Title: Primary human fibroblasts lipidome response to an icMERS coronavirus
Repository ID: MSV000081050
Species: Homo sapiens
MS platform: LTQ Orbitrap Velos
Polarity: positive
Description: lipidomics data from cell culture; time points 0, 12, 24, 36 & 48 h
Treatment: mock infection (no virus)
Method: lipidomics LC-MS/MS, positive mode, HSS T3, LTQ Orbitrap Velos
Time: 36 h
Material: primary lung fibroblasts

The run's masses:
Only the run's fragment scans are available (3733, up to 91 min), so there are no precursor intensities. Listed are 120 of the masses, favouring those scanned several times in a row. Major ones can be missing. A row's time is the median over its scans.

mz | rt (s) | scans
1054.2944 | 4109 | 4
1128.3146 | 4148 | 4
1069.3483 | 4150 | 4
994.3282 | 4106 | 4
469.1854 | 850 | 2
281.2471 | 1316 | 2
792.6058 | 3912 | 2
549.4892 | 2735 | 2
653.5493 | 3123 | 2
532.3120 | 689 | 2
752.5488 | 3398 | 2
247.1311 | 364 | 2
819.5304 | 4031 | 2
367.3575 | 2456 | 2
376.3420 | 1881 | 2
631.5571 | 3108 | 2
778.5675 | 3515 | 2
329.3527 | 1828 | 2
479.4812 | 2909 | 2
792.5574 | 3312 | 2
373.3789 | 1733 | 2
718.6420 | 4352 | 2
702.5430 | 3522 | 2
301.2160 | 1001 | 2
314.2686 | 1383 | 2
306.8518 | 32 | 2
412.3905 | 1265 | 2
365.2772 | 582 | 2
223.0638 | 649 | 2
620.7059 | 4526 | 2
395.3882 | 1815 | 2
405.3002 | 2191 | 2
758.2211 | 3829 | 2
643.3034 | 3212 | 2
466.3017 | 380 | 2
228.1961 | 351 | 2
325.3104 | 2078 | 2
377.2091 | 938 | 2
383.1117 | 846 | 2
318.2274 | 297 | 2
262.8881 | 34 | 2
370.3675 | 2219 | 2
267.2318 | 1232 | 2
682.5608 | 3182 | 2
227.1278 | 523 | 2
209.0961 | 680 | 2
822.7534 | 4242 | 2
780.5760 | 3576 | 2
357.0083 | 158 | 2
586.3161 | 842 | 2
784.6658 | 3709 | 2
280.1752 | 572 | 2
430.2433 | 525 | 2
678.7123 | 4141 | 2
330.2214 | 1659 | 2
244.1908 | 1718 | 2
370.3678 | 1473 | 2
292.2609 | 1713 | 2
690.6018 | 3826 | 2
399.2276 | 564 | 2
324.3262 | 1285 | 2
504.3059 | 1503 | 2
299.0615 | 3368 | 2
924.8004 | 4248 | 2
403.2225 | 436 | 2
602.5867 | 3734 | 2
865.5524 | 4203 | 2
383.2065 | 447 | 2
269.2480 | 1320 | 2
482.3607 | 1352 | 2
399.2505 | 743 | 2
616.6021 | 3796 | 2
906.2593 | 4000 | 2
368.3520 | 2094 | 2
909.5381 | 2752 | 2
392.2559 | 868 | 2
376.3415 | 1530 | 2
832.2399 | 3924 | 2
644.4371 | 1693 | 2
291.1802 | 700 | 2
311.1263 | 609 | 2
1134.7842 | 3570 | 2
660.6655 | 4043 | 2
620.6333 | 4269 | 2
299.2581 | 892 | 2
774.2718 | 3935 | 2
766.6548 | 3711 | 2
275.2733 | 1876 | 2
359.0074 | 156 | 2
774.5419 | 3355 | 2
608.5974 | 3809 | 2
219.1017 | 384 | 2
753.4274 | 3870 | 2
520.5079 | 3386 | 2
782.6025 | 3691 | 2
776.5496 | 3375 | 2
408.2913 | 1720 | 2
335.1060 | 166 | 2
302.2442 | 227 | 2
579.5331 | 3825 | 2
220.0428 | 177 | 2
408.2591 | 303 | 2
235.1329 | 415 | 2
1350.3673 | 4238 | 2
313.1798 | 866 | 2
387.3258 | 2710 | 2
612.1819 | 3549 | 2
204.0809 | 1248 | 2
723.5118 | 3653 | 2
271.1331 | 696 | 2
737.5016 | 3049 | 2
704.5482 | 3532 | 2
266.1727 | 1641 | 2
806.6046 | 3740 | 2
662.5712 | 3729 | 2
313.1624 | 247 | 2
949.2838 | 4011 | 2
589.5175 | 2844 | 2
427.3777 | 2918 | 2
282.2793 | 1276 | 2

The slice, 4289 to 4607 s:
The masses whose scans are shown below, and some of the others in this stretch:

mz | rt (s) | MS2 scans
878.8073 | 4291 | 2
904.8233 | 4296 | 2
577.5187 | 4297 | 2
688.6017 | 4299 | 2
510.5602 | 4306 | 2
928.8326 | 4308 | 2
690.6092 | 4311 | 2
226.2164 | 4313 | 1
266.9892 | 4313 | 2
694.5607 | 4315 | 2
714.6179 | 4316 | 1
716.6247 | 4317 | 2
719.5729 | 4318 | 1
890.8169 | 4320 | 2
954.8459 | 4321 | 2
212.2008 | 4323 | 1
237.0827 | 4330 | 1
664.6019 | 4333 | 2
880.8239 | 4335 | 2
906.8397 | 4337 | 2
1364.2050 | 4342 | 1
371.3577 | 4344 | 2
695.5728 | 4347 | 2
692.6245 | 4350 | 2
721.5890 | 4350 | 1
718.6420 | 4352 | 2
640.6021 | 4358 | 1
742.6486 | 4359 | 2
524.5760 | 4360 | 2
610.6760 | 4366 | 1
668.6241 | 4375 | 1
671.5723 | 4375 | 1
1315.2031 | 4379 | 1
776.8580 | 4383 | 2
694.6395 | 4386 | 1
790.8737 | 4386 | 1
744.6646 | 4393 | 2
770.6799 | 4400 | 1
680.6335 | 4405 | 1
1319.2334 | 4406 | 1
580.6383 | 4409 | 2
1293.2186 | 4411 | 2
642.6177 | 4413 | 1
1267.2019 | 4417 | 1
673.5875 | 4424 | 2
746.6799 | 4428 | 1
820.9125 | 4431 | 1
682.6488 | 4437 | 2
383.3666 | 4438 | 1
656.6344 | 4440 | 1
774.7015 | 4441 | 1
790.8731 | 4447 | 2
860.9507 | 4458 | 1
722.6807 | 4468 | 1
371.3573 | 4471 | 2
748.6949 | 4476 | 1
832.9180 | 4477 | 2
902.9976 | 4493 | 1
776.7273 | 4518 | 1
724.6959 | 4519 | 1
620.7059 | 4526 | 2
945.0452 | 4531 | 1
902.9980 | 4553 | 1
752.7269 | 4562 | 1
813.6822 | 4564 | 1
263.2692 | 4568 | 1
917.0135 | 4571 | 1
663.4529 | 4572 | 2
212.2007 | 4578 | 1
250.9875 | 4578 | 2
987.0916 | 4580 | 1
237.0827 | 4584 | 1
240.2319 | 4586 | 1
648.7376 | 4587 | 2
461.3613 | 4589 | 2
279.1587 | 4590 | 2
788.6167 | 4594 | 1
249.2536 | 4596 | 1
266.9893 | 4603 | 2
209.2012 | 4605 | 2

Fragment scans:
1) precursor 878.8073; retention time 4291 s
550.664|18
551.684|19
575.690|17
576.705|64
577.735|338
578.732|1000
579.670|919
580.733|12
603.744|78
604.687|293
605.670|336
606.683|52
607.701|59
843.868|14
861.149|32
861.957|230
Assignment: Ion formula probably C55H106NO6+. The selected precursor is its M+2 isotope peak.

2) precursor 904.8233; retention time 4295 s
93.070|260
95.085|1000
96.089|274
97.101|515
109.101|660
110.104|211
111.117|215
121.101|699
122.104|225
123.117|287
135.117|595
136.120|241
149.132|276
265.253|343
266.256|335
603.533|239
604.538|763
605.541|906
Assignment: Ion formula probably C57H108NO6+.

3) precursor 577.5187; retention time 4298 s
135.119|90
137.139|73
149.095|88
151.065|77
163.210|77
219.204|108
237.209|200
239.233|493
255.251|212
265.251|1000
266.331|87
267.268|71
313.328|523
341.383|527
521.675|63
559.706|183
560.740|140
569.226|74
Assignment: Ion formula probably C37H69O4+.

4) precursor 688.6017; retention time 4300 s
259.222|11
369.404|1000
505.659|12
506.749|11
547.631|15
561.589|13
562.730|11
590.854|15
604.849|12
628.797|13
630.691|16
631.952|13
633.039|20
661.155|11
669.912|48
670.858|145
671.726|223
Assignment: Ion formula probably C47H78NO2+. This scan alone may not settle the call. Some main peaks are unassigned, so the spectrum may be mixed.

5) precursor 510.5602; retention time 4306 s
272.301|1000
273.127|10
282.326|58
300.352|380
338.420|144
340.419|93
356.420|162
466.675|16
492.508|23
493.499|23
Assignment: Composition C34H72NO+; not identified further. This scan alone may not settle the call. Some main peaks are unassigned, so the spectrum may be mixed.

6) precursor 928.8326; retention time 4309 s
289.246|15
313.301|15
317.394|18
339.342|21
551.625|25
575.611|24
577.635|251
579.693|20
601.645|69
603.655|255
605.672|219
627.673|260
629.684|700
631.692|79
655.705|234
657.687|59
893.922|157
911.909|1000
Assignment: Ion formula probably C59H110NO6+.

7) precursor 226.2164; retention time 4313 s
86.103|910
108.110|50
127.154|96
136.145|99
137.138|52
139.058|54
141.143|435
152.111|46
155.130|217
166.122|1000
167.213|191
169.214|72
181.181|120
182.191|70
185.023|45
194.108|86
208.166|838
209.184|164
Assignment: Ion formula probably C14H28NO+. Some main peaks are unassigned, so the spectrum may be mixed.

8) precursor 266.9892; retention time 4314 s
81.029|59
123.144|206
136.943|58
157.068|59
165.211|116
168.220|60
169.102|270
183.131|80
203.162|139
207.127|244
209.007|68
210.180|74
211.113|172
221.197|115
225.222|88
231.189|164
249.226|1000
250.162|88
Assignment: Reads as inorganic or metal-containing ion. This scan alone may not settle the call. Confidence 0.78.

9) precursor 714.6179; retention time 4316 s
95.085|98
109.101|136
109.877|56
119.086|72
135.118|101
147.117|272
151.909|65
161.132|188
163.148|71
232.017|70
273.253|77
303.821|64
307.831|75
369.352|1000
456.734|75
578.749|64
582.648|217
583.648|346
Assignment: Fragments are those of a cholesteryl ester. Mass fits CE 22:6, C49H76O2, as [M+NH4]+.
Peak formulas, by exact mass:
  m/z 95.085 C7H11+
  m/z 109.101 C8H13+
  m/z 119.086 C9H11+
  m/z 135.118 C10H15+
  m/z 147.117 C11H15+
  m/z 161.132 C12H17+
  m/z 163.148 C12H19+
  m/z 369.352 C27H45+

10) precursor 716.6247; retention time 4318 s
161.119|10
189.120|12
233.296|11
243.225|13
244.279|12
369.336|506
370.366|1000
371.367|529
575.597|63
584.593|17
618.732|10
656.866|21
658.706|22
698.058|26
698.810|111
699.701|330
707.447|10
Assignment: Ion formula probably C49H80NO2+. The selected precursor is its M+2 isotope peak.

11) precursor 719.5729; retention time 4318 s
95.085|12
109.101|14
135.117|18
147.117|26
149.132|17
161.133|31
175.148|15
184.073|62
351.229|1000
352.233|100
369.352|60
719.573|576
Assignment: Comes out with scan 9, and the two masses fit one molecule, C49H76O2, as [M+NH4]+ there and [M+Na]+ here. Probably CE 22:6, C49H76O2, as [M+Na]+. Confidence 0.79.
Peak formulas, by exact mass:
  m/z 351.229 C22H32NaO2+
  m/z 369.352 C27H45+
  m/z 719.573 C49H76NaO2+ precursor

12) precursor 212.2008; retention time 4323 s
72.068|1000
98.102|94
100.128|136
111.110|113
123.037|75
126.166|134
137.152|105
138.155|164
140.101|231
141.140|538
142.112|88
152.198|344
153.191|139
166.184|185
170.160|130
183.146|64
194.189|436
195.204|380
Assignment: Ion formula probably C13H26NO+. Some main peaks are unassigned, so the spectrum may be mixed.

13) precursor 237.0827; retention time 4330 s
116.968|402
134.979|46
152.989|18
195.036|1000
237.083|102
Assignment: Reads as inorganic or metal-containing ion. Confidence 0.93.

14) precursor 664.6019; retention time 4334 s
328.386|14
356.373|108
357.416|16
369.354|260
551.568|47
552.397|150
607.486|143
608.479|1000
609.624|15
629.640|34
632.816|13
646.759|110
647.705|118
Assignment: Ion formula probably C45H78NO2+. Some main peaks are unassigned, so the spectrum may be mixed.

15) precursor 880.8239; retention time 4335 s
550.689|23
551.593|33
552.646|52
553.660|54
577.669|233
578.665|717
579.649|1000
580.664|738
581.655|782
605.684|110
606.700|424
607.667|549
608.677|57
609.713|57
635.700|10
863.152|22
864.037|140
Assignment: Ion formula probably C55H108NO6+. The selected precursor is its M+2 isotope peak.

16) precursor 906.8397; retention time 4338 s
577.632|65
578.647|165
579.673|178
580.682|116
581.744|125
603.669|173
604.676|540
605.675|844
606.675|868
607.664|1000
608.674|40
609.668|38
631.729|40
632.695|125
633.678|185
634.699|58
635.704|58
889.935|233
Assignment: Ion formula probably C57H110NO6+. The selected precursor is its M+2 isotope peak.

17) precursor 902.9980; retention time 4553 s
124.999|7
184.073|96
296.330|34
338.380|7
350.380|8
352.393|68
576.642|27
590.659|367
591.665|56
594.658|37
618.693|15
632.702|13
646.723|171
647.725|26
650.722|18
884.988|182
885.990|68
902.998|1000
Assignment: Ion formula probably C62H128NO+. Confidence 0.57.
Peak formulas, by exact mass:
  m/z 296.330 C20H42N+
  m/z 352.393 C24H50N+
  m/z 576.642 C40H82N+
  m/z 590.659 C41H84N+
  m/z 618.693 C43H88N+
  m/z 646.723 C45H92N+
  m/z 884.988 C62H126N+ (H2O lost)
  m/z 902.998 C62H128NO+ precursor
Structure candidates for C62H127NO [M+H]+, most likely first:
  CCCCCCCCCCCCCCCCCCCCCC[N+]([O-])(CCCCCCCCCCCCCCCCCC)CCCCCCCCCCCCCCCCCCCCCC (in silico) (0.17)
  none of these (0.83)

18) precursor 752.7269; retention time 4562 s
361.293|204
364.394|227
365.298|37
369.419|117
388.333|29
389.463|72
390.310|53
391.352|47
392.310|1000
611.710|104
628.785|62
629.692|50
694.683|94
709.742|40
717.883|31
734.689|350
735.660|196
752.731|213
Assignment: Composition C51H94NO2+; not identified further. This scan alone may not settle the call.

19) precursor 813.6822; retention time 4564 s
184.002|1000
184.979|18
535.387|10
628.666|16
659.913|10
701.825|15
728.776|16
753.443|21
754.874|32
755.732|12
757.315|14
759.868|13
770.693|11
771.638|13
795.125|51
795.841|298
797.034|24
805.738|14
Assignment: Ion formula probably C47H94N2O6P+. This scan alone may not settle the call.

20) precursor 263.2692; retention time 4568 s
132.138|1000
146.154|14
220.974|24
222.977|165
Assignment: Ion formula probably C14H35N2O2+. Confidence 0.81.
Peak formulas, by exact mass:
  m/z 132.138 C7H18NO+

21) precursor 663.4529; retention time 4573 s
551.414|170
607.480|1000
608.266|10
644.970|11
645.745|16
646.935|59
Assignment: Composition C42H64O4P+; not identified further. This scan alone may not settle the call. Some main peaks are unassigned, so the spectrum may be mixed.

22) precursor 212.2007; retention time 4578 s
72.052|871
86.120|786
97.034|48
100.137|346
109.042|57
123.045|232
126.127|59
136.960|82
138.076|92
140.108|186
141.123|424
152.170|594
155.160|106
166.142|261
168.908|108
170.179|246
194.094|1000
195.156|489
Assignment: Ion formula probably C13H26NO+. Some main peaks are unassigned, so the spectrum may be mixed.

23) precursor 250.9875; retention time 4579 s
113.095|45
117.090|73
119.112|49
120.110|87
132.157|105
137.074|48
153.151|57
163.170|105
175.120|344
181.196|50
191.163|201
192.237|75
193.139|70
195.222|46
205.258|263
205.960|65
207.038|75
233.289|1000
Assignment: Reads as inorganic or metal-containing ion. This scan alone may not settle the call. Confidence 0.78.

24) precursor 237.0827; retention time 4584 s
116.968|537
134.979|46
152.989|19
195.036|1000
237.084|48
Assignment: Reads as inorganic or metal-containing ion. Confidence 0.93.

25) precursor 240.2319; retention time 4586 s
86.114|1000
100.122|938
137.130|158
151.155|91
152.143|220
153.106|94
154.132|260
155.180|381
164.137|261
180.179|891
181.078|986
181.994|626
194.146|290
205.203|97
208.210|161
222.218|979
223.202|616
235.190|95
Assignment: Likely formula C15H29NO ([M+H]+, ion C15H30NO+). Some main peaks are unassigned, so the spectrum may be mixed.

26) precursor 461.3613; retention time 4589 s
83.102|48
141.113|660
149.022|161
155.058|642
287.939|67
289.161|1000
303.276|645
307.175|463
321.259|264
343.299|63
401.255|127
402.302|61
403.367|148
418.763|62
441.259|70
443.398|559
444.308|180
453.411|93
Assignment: Ion formula probably C29H49O4+. This scan alone may not settle the call. Some main peaks are unassigned, so the spectrum may be mixed.

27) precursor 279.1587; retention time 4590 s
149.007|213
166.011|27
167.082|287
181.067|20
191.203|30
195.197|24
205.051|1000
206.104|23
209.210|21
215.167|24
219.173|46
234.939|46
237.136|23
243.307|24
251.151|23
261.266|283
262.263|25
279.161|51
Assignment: Composition C16H23O4+; not identified further. This scan alone may not settle the call. Some main peaks are unassigned, so the spectrum may be mixed.

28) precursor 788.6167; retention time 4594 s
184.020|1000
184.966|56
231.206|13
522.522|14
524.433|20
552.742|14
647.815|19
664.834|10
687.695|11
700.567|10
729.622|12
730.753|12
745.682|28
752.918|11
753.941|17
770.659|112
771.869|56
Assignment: Ion formula probably C44H87NO8P+.

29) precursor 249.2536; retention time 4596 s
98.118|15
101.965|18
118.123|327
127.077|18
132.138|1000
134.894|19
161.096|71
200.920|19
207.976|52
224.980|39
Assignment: Small ions: 132.138 C7H18NO+, 118.123 C6H16NO+.

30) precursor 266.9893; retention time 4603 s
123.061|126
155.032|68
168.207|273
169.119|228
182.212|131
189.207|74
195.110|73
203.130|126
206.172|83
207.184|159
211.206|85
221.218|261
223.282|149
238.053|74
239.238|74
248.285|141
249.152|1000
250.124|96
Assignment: Reads as inorganic or metal-containing ion. This scan alone may not settle the call. Confidence 0.78.

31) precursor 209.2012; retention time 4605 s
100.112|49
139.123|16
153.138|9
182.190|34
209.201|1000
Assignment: Likely formula C13H24N2 ([M+H]+, ion C13H25N2+). Confidence 0.82.
Peak formulas, by exact mass:
  m/z 100.112 C6H14N+
  m/z 139.123 C8H15N2+ (C5H10 lost)
  m/z 153.138 C9H17N2+ (C4H8 lost)
  m/z 182.190 C12H24N+ (HCN lost)
  m/z 209.201 C13H25N2+ precursor

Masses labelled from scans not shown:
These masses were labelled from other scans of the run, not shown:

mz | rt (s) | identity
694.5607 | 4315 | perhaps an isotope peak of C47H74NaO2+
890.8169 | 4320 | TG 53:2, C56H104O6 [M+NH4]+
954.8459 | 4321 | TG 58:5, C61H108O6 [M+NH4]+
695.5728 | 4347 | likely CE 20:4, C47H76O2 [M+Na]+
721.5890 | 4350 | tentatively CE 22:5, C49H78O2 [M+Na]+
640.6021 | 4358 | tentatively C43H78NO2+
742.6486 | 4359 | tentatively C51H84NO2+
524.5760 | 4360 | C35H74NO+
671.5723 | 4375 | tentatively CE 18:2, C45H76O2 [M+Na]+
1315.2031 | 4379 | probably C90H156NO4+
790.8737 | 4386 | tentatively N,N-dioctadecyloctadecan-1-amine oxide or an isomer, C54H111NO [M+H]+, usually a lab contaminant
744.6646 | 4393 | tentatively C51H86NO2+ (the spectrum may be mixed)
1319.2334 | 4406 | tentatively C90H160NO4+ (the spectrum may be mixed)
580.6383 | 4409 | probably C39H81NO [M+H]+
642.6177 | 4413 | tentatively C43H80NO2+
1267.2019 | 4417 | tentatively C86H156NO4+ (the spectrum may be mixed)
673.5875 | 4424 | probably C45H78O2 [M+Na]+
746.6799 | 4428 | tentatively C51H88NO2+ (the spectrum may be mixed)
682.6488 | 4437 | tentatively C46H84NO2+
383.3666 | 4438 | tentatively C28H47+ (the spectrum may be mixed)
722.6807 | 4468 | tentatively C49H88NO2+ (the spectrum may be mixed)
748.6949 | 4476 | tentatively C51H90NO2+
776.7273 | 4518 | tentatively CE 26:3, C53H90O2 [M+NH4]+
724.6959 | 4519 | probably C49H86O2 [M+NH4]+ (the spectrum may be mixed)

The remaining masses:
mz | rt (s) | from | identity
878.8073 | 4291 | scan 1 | perhaps an isotope peak of C55H106NO6+
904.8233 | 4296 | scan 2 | perhaps an isotope peak of C57H108NO6+
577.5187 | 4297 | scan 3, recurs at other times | tentatively C37H69O4+ (perhaps background, or a peak's tail)
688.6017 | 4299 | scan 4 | tentatively C47H78NO2+ (the spectrum may be mixed)
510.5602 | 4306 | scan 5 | probably C34H72NO+ (the spectrum may be mixed)
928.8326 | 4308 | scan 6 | tentatively C59H110NO6+
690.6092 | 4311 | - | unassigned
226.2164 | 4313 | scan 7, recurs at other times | tentatively C14H28NO+ (the spectrum may be mixed) (perhaps background, or a peak's tail)
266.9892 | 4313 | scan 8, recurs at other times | probably an inorganic or metal-containing ion (perhaps background, or a peak's tail)
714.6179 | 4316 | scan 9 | CE 22:6, C49H76O2 [M+NH4]+
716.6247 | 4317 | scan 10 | perhaps an isotope peak of C49H80NO2+
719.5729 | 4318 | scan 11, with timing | probably [M+Na]+ of the molecule that gives 714.6179 (CE 22:6)
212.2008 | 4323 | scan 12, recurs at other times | tentatively C13H26NO+ (the spectrum may be mixed) (perhaps background, or a peak's tail)
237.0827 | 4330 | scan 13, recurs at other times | probably an inorganic or metal-containing ion (perhaps background, or a peak's tail)
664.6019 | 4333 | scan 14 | tentatively C45H78NO2+ (the spectrum may be mixed)
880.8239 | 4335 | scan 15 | perhaps an isotope peak of C55H108NO6+
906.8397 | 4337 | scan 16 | perhaps an isotope peak of C57H110NO6+
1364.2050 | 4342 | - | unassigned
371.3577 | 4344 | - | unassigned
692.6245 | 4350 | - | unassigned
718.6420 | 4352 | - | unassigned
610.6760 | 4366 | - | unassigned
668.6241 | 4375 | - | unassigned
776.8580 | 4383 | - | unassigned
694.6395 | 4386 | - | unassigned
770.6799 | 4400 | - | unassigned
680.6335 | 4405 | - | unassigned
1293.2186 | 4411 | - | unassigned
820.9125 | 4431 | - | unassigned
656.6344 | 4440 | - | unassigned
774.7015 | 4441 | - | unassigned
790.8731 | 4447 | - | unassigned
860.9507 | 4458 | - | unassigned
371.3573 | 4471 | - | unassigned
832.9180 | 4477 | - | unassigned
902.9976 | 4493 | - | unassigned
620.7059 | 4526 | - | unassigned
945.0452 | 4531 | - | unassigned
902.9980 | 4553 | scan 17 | tentatively C62H128NO+
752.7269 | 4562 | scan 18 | probably C51H94NO2+
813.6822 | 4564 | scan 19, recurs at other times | tentatively C47H94N2O6P+ (perhaps background, or a peak's tail)
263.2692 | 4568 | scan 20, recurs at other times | tentatively C14H35N2O2+ (perhaps background, or a peak's tail)
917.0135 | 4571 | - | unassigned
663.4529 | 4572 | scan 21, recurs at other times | probably C42H64O4P+ (the spectrum may be mixed) (perhaps background, or a peak's tail)
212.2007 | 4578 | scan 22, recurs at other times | tentatively C13H26NO+ (the spectrum may be mixed) (perhaps background, or a peak's tail)
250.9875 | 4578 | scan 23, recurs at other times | probably an inorganic or metal-containing ion (perhaps background, or a peak's tail)
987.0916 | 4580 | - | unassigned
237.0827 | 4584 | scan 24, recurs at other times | probably an inorganic or metal-containing ion (perhaps background, or a peak's tail)
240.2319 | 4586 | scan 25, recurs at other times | probably C15H29NO [M+H]+ (the spectrum may be mixed) (perhaps background, or a peak's tail)
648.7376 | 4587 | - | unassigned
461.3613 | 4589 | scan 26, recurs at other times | tentatively C29H49O4+ (the spectrum may be mixed) (perhaps background, or a peak's tail)
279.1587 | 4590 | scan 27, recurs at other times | probably C16H23O4+ (the spectrum may be mixed) (perhaps background, or a peak's tail)
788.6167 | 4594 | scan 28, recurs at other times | tentatively C44H87NO8P+ (perhaps background, or a peak's tail)
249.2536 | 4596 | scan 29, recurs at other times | unassigned (perhaps background, or a peak's tail)
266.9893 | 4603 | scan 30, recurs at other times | probably an inorganic or metal-containing ion (perhaps background, or a peak's tail)
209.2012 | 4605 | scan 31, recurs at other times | probably C13H24N2 [M+H]+ (perhaps background, or a peak's tail)

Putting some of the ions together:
- At 4316 s, 2 masses probably come from one molecule, CE 22:6 (C49H76O2): 714.6179 [M+NH4]+ and 719.5729 [M+Na]+.